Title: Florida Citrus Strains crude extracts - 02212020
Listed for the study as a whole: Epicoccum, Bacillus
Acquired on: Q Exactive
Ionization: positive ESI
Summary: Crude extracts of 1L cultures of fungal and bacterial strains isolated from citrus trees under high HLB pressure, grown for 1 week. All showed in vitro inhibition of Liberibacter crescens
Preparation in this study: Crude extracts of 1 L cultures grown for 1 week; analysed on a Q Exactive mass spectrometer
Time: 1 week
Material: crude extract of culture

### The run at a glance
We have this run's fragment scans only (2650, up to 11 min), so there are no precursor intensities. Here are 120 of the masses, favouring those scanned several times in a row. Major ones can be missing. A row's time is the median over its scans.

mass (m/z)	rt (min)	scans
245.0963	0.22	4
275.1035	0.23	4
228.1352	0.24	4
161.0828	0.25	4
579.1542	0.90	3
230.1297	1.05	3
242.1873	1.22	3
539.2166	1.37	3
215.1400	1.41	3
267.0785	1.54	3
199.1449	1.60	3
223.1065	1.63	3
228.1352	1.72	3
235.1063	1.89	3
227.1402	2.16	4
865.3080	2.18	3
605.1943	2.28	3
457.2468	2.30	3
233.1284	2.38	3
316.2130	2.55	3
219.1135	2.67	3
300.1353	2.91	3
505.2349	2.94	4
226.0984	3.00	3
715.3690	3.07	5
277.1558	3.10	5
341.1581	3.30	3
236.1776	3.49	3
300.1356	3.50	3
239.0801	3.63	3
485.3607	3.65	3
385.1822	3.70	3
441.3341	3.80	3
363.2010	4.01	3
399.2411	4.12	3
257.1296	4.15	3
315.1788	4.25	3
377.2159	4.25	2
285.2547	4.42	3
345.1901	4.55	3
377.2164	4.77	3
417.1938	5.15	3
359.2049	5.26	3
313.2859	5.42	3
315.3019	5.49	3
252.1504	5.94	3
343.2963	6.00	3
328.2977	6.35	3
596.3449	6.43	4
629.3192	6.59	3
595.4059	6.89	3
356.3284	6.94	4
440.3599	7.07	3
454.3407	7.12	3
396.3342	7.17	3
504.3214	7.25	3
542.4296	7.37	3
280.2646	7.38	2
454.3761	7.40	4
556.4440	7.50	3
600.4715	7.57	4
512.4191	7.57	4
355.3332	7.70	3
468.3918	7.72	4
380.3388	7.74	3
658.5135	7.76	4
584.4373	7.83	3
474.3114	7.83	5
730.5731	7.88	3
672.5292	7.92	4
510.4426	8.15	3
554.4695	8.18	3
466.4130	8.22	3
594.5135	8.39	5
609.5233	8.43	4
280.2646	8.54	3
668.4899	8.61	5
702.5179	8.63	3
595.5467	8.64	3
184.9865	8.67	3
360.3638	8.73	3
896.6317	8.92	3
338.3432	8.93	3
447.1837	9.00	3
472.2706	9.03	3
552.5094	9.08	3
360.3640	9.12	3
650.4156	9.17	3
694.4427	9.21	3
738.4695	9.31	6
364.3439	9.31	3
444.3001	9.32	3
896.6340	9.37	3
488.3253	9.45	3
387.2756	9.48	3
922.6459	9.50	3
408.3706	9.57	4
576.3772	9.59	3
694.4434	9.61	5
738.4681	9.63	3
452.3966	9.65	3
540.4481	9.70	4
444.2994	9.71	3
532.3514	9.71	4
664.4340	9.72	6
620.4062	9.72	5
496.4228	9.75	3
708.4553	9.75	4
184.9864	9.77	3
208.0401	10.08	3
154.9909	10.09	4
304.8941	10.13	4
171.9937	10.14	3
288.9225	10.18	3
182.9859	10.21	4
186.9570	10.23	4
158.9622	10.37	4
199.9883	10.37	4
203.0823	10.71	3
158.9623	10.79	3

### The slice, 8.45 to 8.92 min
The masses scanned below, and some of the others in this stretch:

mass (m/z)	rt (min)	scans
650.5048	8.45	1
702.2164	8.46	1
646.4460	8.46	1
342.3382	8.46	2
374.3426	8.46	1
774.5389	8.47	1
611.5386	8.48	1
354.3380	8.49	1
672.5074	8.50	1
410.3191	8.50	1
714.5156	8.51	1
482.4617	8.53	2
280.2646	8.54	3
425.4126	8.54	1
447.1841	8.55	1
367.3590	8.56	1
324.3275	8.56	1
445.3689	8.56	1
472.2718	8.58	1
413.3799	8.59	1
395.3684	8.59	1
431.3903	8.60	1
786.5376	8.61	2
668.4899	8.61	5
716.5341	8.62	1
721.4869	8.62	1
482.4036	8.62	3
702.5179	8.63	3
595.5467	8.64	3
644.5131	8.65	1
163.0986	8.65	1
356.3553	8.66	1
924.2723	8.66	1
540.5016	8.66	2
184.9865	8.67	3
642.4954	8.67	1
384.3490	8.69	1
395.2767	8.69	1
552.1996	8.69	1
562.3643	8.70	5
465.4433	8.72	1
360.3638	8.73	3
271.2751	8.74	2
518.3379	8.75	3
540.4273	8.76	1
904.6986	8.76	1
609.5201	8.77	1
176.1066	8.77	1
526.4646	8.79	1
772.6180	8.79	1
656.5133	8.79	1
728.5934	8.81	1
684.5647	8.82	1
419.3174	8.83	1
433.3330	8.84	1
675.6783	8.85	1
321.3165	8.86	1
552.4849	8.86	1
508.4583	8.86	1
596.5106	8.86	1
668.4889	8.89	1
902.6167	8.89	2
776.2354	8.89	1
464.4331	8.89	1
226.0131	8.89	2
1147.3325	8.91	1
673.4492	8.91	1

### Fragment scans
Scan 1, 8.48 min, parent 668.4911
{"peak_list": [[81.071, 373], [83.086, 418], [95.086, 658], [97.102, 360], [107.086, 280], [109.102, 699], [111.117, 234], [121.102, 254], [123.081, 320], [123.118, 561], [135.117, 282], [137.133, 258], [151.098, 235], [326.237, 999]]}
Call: Low-mass fragments fit 151.098 C7H11N4+, 137.133 C10H17+, 135.117 C10H15+, 123.118 C9H15+, 123.081 C8H11O+, 121.102 C9H13+, 111.117 C8H15+, 109.102 C8H13+, 107.086 C8H11+, 97.102 C7H13+, 95.086 C7H11+, 83.086 C6H11+, 81.071 C6H9+.

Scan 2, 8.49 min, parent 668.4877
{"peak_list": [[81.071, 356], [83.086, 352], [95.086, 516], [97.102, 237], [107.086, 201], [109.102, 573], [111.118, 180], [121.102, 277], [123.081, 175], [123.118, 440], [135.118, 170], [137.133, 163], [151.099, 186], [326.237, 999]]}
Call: Formula candidates: C36H66N3O8+, score 0.70. If C36H66N3O8+: assigned product ions: 137.133 C10H17+, 135.118 C10H15+, 123.118 C9H15+, 123.081 C8H11O+, 121.102 C9H13+, 111.118 C8H15+, 109.102 C8H13+, 107.086 C8H11+, 97.102 C7H13+, 95.086 C7H11+, 83.086 C6H11+, 81.071 C6H9+.

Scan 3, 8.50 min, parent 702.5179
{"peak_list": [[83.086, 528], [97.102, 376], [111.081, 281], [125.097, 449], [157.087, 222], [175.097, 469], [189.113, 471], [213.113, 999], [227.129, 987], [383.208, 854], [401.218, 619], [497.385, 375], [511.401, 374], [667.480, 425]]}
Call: Tentative composition C38H72NO10+.
Annotated peaks:
- 83.086: C6H11+
- 97.102: C7H13+
- 111.081: C7H11O+
- 125.097: C8H13O+
- 157.087: C8H13O3+
- 175.097: C8H15O4+
- 189.113: C9H17O4+
- 213.113: C11H17O4+
- 227.129: C12H19O4+
- 383.208: C20H31O7+
- 401.218: C20H33O8+
- 497.385: C29H53O6+
- 511.401: C30H55O6+ (loss of C8H17NO4)
- 667.480: C38H67O9+ (loss of H2O + NH3)

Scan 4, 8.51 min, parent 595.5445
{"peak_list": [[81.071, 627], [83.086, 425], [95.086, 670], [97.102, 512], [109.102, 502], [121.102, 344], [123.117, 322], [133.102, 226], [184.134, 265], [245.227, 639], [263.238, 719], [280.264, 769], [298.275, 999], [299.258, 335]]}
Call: Ion formula C36H71N2O4+; adduct and structure open.
Annotated peaks:
- 81.071: C6H9+
- 83.086: C6H11+
- 95.086: C7H11+
- 97.102: C7H13+
- 109.102: C8H13+
- 121.102: C9H13+
- 123.117: C9H15+
- 133.102: C10H13+
- 184.134: C10H18NO2+
- 245.227: C18H29+
- 263.238: C18H31O+
- 280.264: C18H34NO+
- 298.275: C18H36NO2+

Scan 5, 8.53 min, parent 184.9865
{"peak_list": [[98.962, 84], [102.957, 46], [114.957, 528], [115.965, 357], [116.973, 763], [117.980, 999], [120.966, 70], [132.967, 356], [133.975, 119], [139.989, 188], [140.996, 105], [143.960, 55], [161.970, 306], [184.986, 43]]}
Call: Reads as inorganic or metal-containing ion.

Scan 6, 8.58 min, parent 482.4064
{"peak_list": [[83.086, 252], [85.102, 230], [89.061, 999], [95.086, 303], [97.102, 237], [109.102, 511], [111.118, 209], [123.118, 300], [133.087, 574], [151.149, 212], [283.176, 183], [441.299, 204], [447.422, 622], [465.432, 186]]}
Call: Tentative composition C25H56NO7+. The call may need more than this one scan.
Candidates for C25H52O7 [M+NH4]+, with the chance of each:
- CCCCCCCCCCCCCOCCOCCOCCOCCOCCOCCO, p=16%
- CCCCCCCCCCCC(C)OCCOCCOCCOCCOCCOCCO (in silico), p=3%
- something else, p=81%
Annotated peaks:
- 83.086: C6H11+
- 85.102: C6H13+
- 95.086: C7H11+
- 97.102: C7H13+
- 109.102: C8H13+
- 111.118: C8H15+
- 123.118: C9H15+
- 151.149: C11H19+
- 283.176: C12H27O7+ (loss of C13H29N)

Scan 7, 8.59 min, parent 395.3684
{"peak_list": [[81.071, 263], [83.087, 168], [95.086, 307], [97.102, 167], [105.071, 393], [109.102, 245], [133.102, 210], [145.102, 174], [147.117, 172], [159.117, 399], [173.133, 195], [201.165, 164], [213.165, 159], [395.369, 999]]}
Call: Likely formula C29H50O2 ([M+H-2H2O]+, ion C29H47+).
Annotated peaks:
- 81.071: C6H9+
- 83.087: C6H11+
- 95.086: C7H11+
- 97.102: C7H13+
- 105.071: C8H9+
- 109.102: C8H13+
- 133.102: C10H13+
- 145.102: C11H13+
- 147.117: C11H15+
- 159.117: C12H15+
- 173.133: C13H17+
- 201.165: C15H21+ (loss of C14H26)
- 213.165: C16H21+ (loss of C13H26)
- 395.369: precursor

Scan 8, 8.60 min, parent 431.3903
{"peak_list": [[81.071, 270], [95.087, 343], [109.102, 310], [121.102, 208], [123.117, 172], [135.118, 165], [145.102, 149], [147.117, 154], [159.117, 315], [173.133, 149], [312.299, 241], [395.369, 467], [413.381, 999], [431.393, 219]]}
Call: Comes out with scan 7, and the two masses fit one molecule, C29H50O2, as [M+H-2H2O]+ there and [M+H]+ here. The ion is then C29H51O2+.
Candidates for C29H50O2 [M+H]+, with the chance of each:
- Stigmast-4-ene-3,6-diol, CCC(CCC(C)C1CCC2C3CC(O)C4=CC(O)CCC4(C)C3CCC12C)C(C)C, p=19%
- CCC(CCC(C)C1CCC2C3CC4OC45CC(O)CCC5(C)C3CCC12C)C(C)C, p=4%
- 24-Ethylcholest-14-ene-3,16-diol, CCC(CCC(C)C1C(O)C=C2C3CCC4CC(O)CCC4(C)C3CCC21C)C(C)C, p=4%
- something else, p=73%
Annotated peaks:
- 81.071: C6H9+
- 95.087: C7H11+
- 109.102: C8H13+
- 121.102: C9H13+
- 123.117: C9H15+
- 135.118: C10H15+
- 145.102: C11H13+
- 147.117: C11H15+
- 159.117: C12H15+
- 173.133: C13H17+
- 395.369: C29H47+ (loss of 2 H2O)
- 413.381: C29H49O+ (loss of H2O)
- 431.393: precursor

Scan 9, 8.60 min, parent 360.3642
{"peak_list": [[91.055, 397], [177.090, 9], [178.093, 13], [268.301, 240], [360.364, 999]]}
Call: Ion formula C25H46N+; adduct and structure open. Likely class: Benzene and substituted derivatives.
Annotated peaks:
- 91.055: C7H7+
- 268.301: C18H38N+ (loss of C7H8)
- 360.364: precursor

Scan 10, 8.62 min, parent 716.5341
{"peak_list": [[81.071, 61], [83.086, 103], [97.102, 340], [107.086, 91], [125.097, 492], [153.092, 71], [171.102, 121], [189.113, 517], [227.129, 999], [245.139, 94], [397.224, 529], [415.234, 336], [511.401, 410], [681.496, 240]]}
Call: Tentative composition C39H74NO10+.
Annotated peaks:
- 81.071: C6H9+
- 83.086: C6H11+
- 97.102: C7H13+
- 107.086: C8H11+
- 125.097: C8H13O+
- 153.092: C9H13O2+
- 171.102: C9H15O3+
- 189.113: C9H17O4+
- 227.129: C12H19O4+
- 245.139: C12H21O5+
- 415.234: C21H35O8+
- 511.401: C30H55O6+
- 681.496: C39H69O9+ (loss of H2O + NH3)

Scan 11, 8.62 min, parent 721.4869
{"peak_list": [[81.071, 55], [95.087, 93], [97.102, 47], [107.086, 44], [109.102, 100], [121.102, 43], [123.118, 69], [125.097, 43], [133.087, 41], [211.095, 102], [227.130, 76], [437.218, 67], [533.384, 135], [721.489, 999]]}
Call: Tentative composition C39H70NaO10+.
Annotated peaks:
- 81.071: C6H9+
- 95.087: C7H11+
- 97.102: C7H13+
- 107.086: C8H11+
- 109.102: C8H13+
- 121.102: C9H13+
- 123.118: C9H15+
- 125.097: C8H13O+
- 211.095: C9H16NaO4+
- 227.130: C12H19O4+
- 437.218: C21H34NaO8+
- 533.384: C30H54NaO6+ (loss of C9H16O4)
- 721.489: precursor

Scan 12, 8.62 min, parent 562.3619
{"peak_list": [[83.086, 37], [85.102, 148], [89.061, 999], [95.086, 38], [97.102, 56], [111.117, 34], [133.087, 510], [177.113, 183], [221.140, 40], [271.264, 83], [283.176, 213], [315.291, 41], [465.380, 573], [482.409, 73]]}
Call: Likely formula C25H52O10S ([M+NH4]+, ion C25H56NO10S+). Likely class: Organic sulfuric acids and derivatives.
Candidates for C25H52O10S [M+NH4]+, with the chance of each:
- CCCCCCCCCCCCCOCCOCCOCCOCCOCCOCCOS(=O)(=O)O, p=47%
- something else, p=53%
Annotated peaks:
- 85.102: C6H13+
- 89.061: C4H9O2+
- 97.102: C7H13+
- 133.087: C6H13O3+
- 177.113: C8H17O4+
- 271.264: C17H35O2+
- 283.176: C12H27O7+
- 315.291: C19H39O3+
- 465.380: C25H53O7+ (loss of H3NO3S)

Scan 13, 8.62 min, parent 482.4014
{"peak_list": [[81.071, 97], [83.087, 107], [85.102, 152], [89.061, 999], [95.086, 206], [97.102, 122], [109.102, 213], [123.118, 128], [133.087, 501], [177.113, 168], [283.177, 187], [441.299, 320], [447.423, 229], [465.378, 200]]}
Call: Low-mass fragments fit 133.087 C6H13O3+, 123.118 C9H15+, 109.102 C8H13+, 97.102 C7H13+, 95.086 C7H11+, 89.061 C4H9O2+, 85.102 C6H13+, 83.087 C6H11+, 81.071 C6H9+. Possible markers: 133.087 (polyethylene glycol unit), 89.061 (polyethylene glycol unit).

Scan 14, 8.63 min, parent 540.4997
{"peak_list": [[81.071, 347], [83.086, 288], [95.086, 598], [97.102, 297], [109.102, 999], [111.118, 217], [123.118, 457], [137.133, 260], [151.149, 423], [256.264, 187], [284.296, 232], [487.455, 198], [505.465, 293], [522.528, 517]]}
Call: Tentative composition C33H66NO4+. The call may need more than this one scan.
Annotated peaks:
- 81.071: C6H9+
- 83.086: C6H11+
- 95.086: C7H11+
- 97.102: C7H13+
- 109.102: C8H13+
- 111.118: C8H15+
- 123.118: C9H15+
- 137.133: C10H17+
- 151.149: C11H19+
- 256.264: C16H34NO+
- 284.296: C18H38NO+
- 487.455: C33H59O2+ (loss of 2 H2O + NH3)
- 505.465: C33H61O3+ (loss of H2O + NH3)

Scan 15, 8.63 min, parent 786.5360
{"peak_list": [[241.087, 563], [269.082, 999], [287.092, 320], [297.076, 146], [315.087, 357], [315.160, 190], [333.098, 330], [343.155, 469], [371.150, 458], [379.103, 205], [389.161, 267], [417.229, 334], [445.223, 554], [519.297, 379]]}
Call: No confident match or formula.

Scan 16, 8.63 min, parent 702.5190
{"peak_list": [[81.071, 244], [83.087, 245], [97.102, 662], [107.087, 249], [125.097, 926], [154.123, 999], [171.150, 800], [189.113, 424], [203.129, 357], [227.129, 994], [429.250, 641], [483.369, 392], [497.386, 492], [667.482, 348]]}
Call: Ion formula C38H72NO10+; adduct and structure open. Likely class: Glycerolipids.
Annotated peaks:
- 81.071: C6H9+
- 83.087: C6H11+
- 97.102: C7H13+
- 107.087: C8H11+
- 125.097: C8H13O+
- 154.123: C9H16NO+
- 189.113: C9H17O4+
- 203.129: C10H19O4+
- 227.129: C12H19O4+
- 429.250: C22H37O8+
- 483.369: C28H51O6+
- 497.386: C29H53O6+
- 667.482: C38H67O9+ (loss of H2O + NH3)

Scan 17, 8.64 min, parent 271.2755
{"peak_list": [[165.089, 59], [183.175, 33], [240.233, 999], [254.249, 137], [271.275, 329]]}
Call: Likely formula C16H34N2O ([M+H]+, ion C16H35N2O+).
Candidates for C16H34N2O [M+H]+, with the chance of each:
- N-[3-(methylamino)propyl]dodecanamide, CCCCCCCCCCCC(=O)NCCCNC, p=39%
- something else, p=61%
Annotated peaks:
- 240.233: C15H30NO+ (loss of CH5N)
- 254.249: C16H32NO+ (loss of NH3)
- 271.275: precursor

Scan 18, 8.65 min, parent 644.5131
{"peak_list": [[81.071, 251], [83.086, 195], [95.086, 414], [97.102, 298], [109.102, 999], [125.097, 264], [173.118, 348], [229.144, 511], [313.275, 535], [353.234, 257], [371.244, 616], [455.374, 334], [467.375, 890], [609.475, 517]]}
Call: Tentative composition C36H70NO8+.
Annotated peaks:
- 81.071: C6H9+
- 83.086: C6H11+
- 95.086: C7H11+
- 97.102: C7H13+
- 109.102: C8H13+
- 125.097: C8H13O+
- 173.118: C9H17O3+
- 229.144: C12H21O4+
- 313.275: C19H37O3+
- 353.234: C20H33O5+
- 371.244: C20H35O6+
- 455.374: C27H51O5+ (loss of C9H19NO3)
- 467.375: C28H51O5+ (loss of C8H19NO3)
- 609.475: C36H65O7+ (loss of H2O + NH3)

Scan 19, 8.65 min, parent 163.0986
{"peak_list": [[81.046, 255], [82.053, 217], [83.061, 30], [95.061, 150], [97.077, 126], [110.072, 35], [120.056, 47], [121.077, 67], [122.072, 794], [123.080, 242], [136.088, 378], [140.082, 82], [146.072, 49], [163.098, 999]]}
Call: Ion formula C8H11N4+; adduct and structure open.
Annotated peaks:
- 81.046: C4H5N2+ (loss of C4H6N2)
- 95.061: C5H7N2+ (loss of C3H4N2)
- 97.077: C5H9N2+ (loss of C3H2N2)
- 110.072: C5H8N3+ (loss of C3H3N)
- 120.056: C6H6N3+ (loss of C2H5N)
- 121.077: C7H9N2+ (loss of CH2N2)
- 122.072: C6H8N3+ (loss of C2H3N)
- 123.080: C6H9N3+•
- 136.088: C7H10N3+ (loss of HCN)
- 146.072: C8H8N3+ (loss of NH3)
- 163.098: precursor

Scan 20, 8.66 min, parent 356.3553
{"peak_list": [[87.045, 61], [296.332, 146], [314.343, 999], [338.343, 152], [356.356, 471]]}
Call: Likely formula C22H45NO2 ([M+H]+, ion C22H46NO2+).
Candidates for C22H45NO2 [M+H]+, with the chance of each:
- CCCCCCCCCCCCCCCCCCN(CCO)C(C)=O (in silico), p=17%
- N-[11-(hydroxymethyl)octadecyl]-N-methylacetamide, CCCCCCCC(CO)CCCCCCCCCCN(C)C(C)=O, p=3%
- something else, p=80%
Annotated peaks:
- 87.045: C4H7O2+
- 296.332: C20H42N+ (loss of C2H4O2)
- 314.343: C20H44NO+ (loss of C2H2O)
- 338.343: C22H44NO+ (loss of H2O)
- 356.356: precursor

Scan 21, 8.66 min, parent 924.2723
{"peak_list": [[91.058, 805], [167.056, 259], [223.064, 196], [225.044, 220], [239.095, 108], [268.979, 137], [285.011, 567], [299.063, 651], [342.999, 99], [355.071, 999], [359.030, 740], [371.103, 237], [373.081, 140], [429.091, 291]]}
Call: Reads as siloxane background ion.

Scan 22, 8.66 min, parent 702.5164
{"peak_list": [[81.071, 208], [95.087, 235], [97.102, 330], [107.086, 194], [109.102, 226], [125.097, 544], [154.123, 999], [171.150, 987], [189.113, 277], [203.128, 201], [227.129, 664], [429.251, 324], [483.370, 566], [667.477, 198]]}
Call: Ion formula C38H72NO10+; adduct and structure open. A better scan would help confirm this.
Annotated peaks:
- 81.071: C6H9+
- 95.087: C7H11+
- 97.102: C7H13+
- 107.086: C8H11+
- 109.102: C8H13+
- 125.097: C8H13O+
- 154.123: C9H16NO+
- 189.113: C9H17O4+
- 227.129: C12H19O4+
- 429.251: C22H37O8+
- 483.370: C28H51O6+

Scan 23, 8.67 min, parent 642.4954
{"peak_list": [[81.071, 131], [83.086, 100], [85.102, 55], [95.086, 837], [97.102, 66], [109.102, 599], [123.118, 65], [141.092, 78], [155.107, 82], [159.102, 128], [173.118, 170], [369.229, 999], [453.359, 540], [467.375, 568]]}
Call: Likely formula C36H64O8 ([M+NH4]+, ion C36H68NO8+).
Annotated peaks:
- 81.071: C6H9+
- 83.086: C6H11+
- 85.102: C6H13+
- 95.086: C7H11+
- 97.102: C7H13+
- 109.102: C8H13+
- 123.118: C9H15+
- 141.092: C8H13O2+
- 155.107: C9H15O2+
- 159.102: C8H15O3+
- 173.118: C9H17O3+
- 369.229: C20H33O6+
- 453.359: C27H49O5+ (loss of C9H19NO3)
- 467.375: C28H51O5+ (loss of C8H17NO3)

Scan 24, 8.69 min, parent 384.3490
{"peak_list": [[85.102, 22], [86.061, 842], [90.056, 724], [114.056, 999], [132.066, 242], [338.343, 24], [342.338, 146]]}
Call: [M+H]+ of C23H45NO3; probably octadecyl (2S)-2-acetamidopropanoate, CCCCCCCCCCCCCCCCCCOC(=O)C(C)NC(C)=O or a near isomer. Likely class: Carboxylic acids and derivatives.
Annotated peaks:
- 86.061: C4H8NO+
- 90.056: C3H8NO2+
- 114.056: C5H8NO2+
- 132.066: C5H10NO3+
- 342.338: C21H44NO2+ (loss of C2H2O)

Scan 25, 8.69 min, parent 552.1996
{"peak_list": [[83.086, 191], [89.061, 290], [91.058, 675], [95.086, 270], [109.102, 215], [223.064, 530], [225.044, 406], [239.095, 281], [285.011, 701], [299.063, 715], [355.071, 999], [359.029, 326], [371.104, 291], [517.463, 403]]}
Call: Reads as siloxane background ion.

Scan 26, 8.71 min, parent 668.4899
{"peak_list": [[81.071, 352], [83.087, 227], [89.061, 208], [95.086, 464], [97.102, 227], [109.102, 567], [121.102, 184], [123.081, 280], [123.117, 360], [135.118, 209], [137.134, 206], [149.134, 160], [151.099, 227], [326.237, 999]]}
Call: Low-mass fragments fit 151.099 C7H11N4+, 149.134 C11H17+, 137.134 C10H17+, 135.118 C10H15+, 123.117 C9H15+, 123.081 C8H11O+, 121.102 C9H13+, 109.102 C8H13+, 95.086 C7H11+, 89.061 C4H9O2+, 81.071 C6H9+. Possible markers: 89.061 (polyethylene glycol unit).

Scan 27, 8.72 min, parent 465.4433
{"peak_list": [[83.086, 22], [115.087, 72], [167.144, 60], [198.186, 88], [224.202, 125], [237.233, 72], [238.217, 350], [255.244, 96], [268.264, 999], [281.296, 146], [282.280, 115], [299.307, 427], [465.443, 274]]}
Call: Tentative composition C29H57N2O2+.
Annotated peaks:
- 115.087: C5H11N2O+
- 167.144: C11H19O+
- 198.186: C12H24NO+
- 224.202: C14H26NO+
- 237.233: C15H29N2+
- 238.217: C15H28NO+
- 255.244: C15H31N2O+
- 268.264: C17H34NO+ (loss of C12H23NO)
- 281.296: C18H37N2+ (loss of C11H20O2)
- 282.280: C18H36NO+ (loss of C11H21NO)
- 299.307: C18H39N2O+ (loss of C11H18O)
- 465.443: precursor

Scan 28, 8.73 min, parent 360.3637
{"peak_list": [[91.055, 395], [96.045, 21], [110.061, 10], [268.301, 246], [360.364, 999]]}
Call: [M]+ of C25H46N; a weak lead is Cetalkonium, CCCCCCCCCCCCCCCC[N+](C)(C)Cc1ccccc1 or something close to it. Likely class: Benzene and substituted derivatives.
Annotated peaks:
- 91.055: C7H7+
- 268.301: C18H38N+ (loss of C7H8)
- 360.364: precursor

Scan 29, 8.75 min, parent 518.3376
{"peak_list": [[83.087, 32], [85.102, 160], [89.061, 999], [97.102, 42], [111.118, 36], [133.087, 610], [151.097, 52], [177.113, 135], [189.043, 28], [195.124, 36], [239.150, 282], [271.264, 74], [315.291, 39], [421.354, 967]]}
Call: [M+NH4]+ of C23H48O9S; probably CCCCCCCCCCCCCOCCOCCOCCOCCOCCOS(=O)(=O)O or a near isomer.
Annotated peaks:
- 85.102: C6H13+
- 89.061: C4H9O2+
- 97.102: C7H13+
- 133.087: C6H13O3+
- 151.097: C6H15O4+
- 177.113: C8H17O4+
- 239.150: C10H23O6+
- 271.264: C17H35O2+
- 421.354: C23H49O6+ (loss of H3NO3S)

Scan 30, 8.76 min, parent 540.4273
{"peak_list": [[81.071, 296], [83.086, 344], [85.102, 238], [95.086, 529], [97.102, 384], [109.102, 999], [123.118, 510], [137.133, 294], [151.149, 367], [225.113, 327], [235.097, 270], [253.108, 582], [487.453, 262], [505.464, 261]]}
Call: Tentative composition C31H58NO6+.
Annotated peaks:
- 81.071: C6H9+
- 83.086: C6H11+
- 85.102: C6H13+
- 95.086: C7H11+
- 97.102: C7H13+
- 109.102: C8H13+
- 123.118: C9H15+
- 137.133: C10H17+
- 151.149: C11H19+
- 225.113: C12H17O4+
- 235.097: C13H15O4+
- 253.108: C13H17O5+

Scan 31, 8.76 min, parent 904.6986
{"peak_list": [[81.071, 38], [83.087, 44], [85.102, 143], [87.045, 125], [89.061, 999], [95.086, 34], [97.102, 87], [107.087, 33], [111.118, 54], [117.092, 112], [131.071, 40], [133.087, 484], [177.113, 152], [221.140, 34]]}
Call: Likely formula C46H94O15 ([M+NH4]+, ion C46H98NO15+). Likely class: Organooxygen compounds.
Candidates for C46H94O15 [M+NH4]+, with the chance of each:
- CCCCCCCCCCCCCCCCCCOCCOCCOCCOCCOCCOCCOCCOCCOCCOCCOCCOCCOCCOCCO, p=48%
- something else, p=52%
Annotated peaks:
- 83.087: C6H11+
- 85.102: C6H13+
- 87.045: C4H7O2+
- 89.061: C4H9O2+
- 97.102: C7H13+
- 111.118: C8H15+
- 117.092: C6H13O2+
- 133.087: C6H13O3+
- 177.113: C8H17O4+

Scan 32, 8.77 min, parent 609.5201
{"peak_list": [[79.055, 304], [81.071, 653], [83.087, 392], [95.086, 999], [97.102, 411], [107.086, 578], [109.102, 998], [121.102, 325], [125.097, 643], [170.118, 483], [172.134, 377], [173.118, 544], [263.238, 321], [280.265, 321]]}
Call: Low-mass fragments fit 173.118 C9H17O3+, 172.134 C9H18NO2+, 170.118 C9H16NO2+, 125.097 C8H13O+, 121.102 C9H13+, 109.102 C8H13+, 107.086 C8H11+, 97.102 C7H13+, 95.086 C7H11+, 83.087 C6H11+, 81.071 C6H9+, 79.055 C6H7+. Formula candidates: C36H69N2O5+, score 0.21.

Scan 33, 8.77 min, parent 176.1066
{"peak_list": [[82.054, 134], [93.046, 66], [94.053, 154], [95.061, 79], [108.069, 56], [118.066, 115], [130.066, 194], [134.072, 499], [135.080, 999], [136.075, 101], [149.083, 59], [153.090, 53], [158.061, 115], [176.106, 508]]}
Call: Precursor loses C2H6O to 130.066. Low-mass fragments fit 149.083 C7H9N4+, 134.072 C7H8N3+, 130.066 C9H8N+, 118.066 C8H8N+. Possible markers: 130.066 (indole methylene).

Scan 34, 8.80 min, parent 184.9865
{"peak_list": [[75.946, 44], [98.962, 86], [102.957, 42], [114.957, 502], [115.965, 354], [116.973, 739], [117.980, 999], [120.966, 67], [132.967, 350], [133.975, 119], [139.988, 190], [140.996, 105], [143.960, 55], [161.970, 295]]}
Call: Reads as inorganic or metal-containing ion.

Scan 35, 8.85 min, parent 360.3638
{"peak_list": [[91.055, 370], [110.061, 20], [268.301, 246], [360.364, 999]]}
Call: [M]+ of C25H46N; a weak lead is Cetalkonium, CCCCCCCCCCCCCCCC[N+](C)(C)Cc1ccccc1 or something close to it. Likely class: Benzene and substituted derivatives.
Annotated peaks:
- 91.055: C7H7+
- 268.301: C18H38N+ (loss of C7H8)
- 360.364: precursor

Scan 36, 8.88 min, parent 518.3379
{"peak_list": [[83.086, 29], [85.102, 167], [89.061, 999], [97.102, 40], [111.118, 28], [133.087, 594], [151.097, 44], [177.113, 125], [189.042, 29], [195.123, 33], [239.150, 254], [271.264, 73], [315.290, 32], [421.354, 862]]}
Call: [M+NH4]+ of C23H48O9S; probably CCCCCCCCCCCCCOCCOCCOCCOCCOCCOS(=O)(=O)O or a near isomer. Likely class: Organic sulfuric acids and derivatives.
Annotated peaks:
- 85.102: C6H13+
- 89.061: C4H9O2+
- 97.102: C7H13+
- 133.087: C6H13O3+
- 151.097: C6H15O4+
- 177.113: C8H17O4+
- 239.150: C10H23O6+
- 271.264: C17H35O2+
- 421.354: C23H49O6+ (loss of H3NO3S)

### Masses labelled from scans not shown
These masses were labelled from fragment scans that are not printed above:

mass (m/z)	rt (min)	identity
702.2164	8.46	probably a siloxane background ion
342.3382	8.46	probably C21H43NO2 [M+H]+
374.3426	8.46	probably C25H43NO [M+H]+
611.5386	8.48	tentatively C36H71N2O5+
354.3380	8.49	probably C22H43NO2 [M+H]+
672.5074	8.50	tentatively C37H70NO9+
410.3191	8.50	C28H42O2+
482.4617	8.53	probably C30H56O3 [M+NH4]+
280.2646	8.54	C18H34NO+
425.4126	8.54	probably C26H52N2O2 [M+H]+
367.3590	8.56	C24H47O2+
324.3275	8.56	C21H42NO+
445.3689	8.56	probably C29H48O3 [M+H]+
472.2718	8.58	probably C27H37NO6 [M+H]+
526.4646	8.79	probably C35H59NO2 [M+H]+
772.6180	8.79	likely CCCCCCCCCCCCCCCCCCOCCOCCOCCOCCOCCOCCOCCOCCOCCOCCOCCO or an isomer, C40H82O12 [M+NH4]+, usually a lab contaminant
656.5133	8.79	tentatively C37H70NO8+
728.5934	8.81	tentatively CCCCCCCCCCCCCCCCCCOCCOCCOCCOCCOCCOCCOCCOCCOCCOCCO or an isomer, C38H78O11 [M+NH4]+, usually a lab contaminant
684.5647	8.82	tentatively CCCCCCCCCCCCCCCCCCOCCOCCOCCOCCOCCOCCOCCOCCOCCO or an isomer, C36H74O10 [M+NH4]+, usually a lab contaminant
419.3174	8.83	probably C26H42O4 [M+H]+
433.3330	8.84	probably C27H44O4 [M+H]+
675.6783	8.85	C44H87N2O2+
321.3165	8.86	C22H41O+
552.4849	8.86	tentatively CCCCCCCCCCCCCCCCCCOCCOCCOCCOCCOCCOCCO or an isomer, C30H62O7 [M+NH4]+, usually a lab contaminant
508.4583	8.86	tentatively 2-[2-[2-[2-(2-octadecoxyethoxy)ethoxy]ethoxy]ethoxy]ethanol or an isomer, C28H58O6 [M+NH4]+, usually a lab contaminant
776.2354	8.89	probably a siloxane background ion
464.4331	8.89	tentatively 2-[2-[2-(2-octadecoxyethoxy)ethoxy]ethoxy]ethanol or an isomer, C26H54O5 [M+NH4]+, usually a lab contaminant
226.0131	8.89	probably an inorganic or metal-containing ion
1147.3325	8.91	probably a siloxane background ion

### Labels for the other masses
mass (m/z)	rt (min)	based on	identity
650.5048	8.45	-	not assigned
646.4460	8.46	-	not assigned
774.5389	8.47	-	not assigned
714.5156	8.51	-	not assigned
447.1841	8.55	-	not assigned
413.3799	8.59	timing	probably [M+H-H2O]+ of the molecule that gives 431.3903 (C29H50O2)
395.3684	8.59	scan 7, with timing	probably [M+H-2H2O]+ of the molecule that gives 431.3903 (C29H50O2)
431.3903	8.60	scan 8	probably C29H50O2 [M+H]+
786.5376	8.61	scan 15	not assigned
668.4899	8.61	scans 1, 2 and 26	not assigned
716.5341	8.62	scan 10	tentatively C39H74NO10+
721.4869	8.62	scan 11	tentatively C39H70NaO10+
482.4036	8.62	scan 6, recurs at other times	tentatively C25H56NO7+ (perhaps background, or a peak's tail)
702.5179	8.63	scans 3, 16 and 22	tentatively C38H72NO10+
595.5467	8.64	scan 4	C36H71N2O4+
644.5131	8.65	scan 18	tentatively C36H70NO8+
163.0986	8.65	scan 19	C8H11N4+
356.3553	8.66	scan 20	probably C22H45NO2 [M+H]+
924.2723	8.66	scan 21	probably a siloxane background ion
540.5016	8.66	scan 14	tentatively C33H66NO4+
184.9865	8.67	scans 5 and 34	probably an inorganic or metal-containing ion
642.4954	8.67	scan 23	probably C36H64O8 [M+NH4]+
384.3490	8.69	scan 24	likely octadecyl (2S)-2-acetamidopropanoate or an isomer, C23H45NO3 [M+H]+
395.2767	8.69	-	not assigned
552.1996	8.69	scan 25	probably a siloxane background ion
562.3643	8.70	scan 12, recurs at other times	probably C25H52O10S [M+NH4]+ (perhaps background, or a peak's tail)
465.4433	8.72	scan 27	tentatively C29H57N2O2+
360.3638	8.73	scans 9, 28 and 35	tentatively Cetalkonium or an isomer, C25H46N [M]+, usually a lab contaminant
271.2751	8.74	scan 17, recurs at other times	probably C16H34N2O [M+H]+ (perhaps background, or a peak's tail)
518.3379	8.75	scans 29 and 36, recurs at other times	likely CCCCCCCCCCCCCOCCOCCOCCOCCOCCOS(=O)(=O)O or an isomer, C23H48O9S [M+NH4]+, usually a lab contaminant (perhaps background, or a peak's tail)
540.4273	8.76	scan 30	tentatively C31H58NO6+
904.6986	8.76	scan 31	probably C46H94O15 [M+NH4]+
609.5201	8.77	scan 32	not assigned
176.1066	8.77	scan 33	not assigned
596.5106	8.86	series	probably an ethoxylated polymer, one of a series with steps of C2H4O
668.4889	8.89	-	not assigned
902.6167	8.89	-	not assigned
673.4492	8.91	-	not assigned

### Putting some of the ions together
- At 8.60 min, 3 masses probably come from one molecule, C29H50O2: 431.3903 [M+H]+, 413.3799 [M+H-H2O]+ and 395.3684 [M+H-2H2O]+.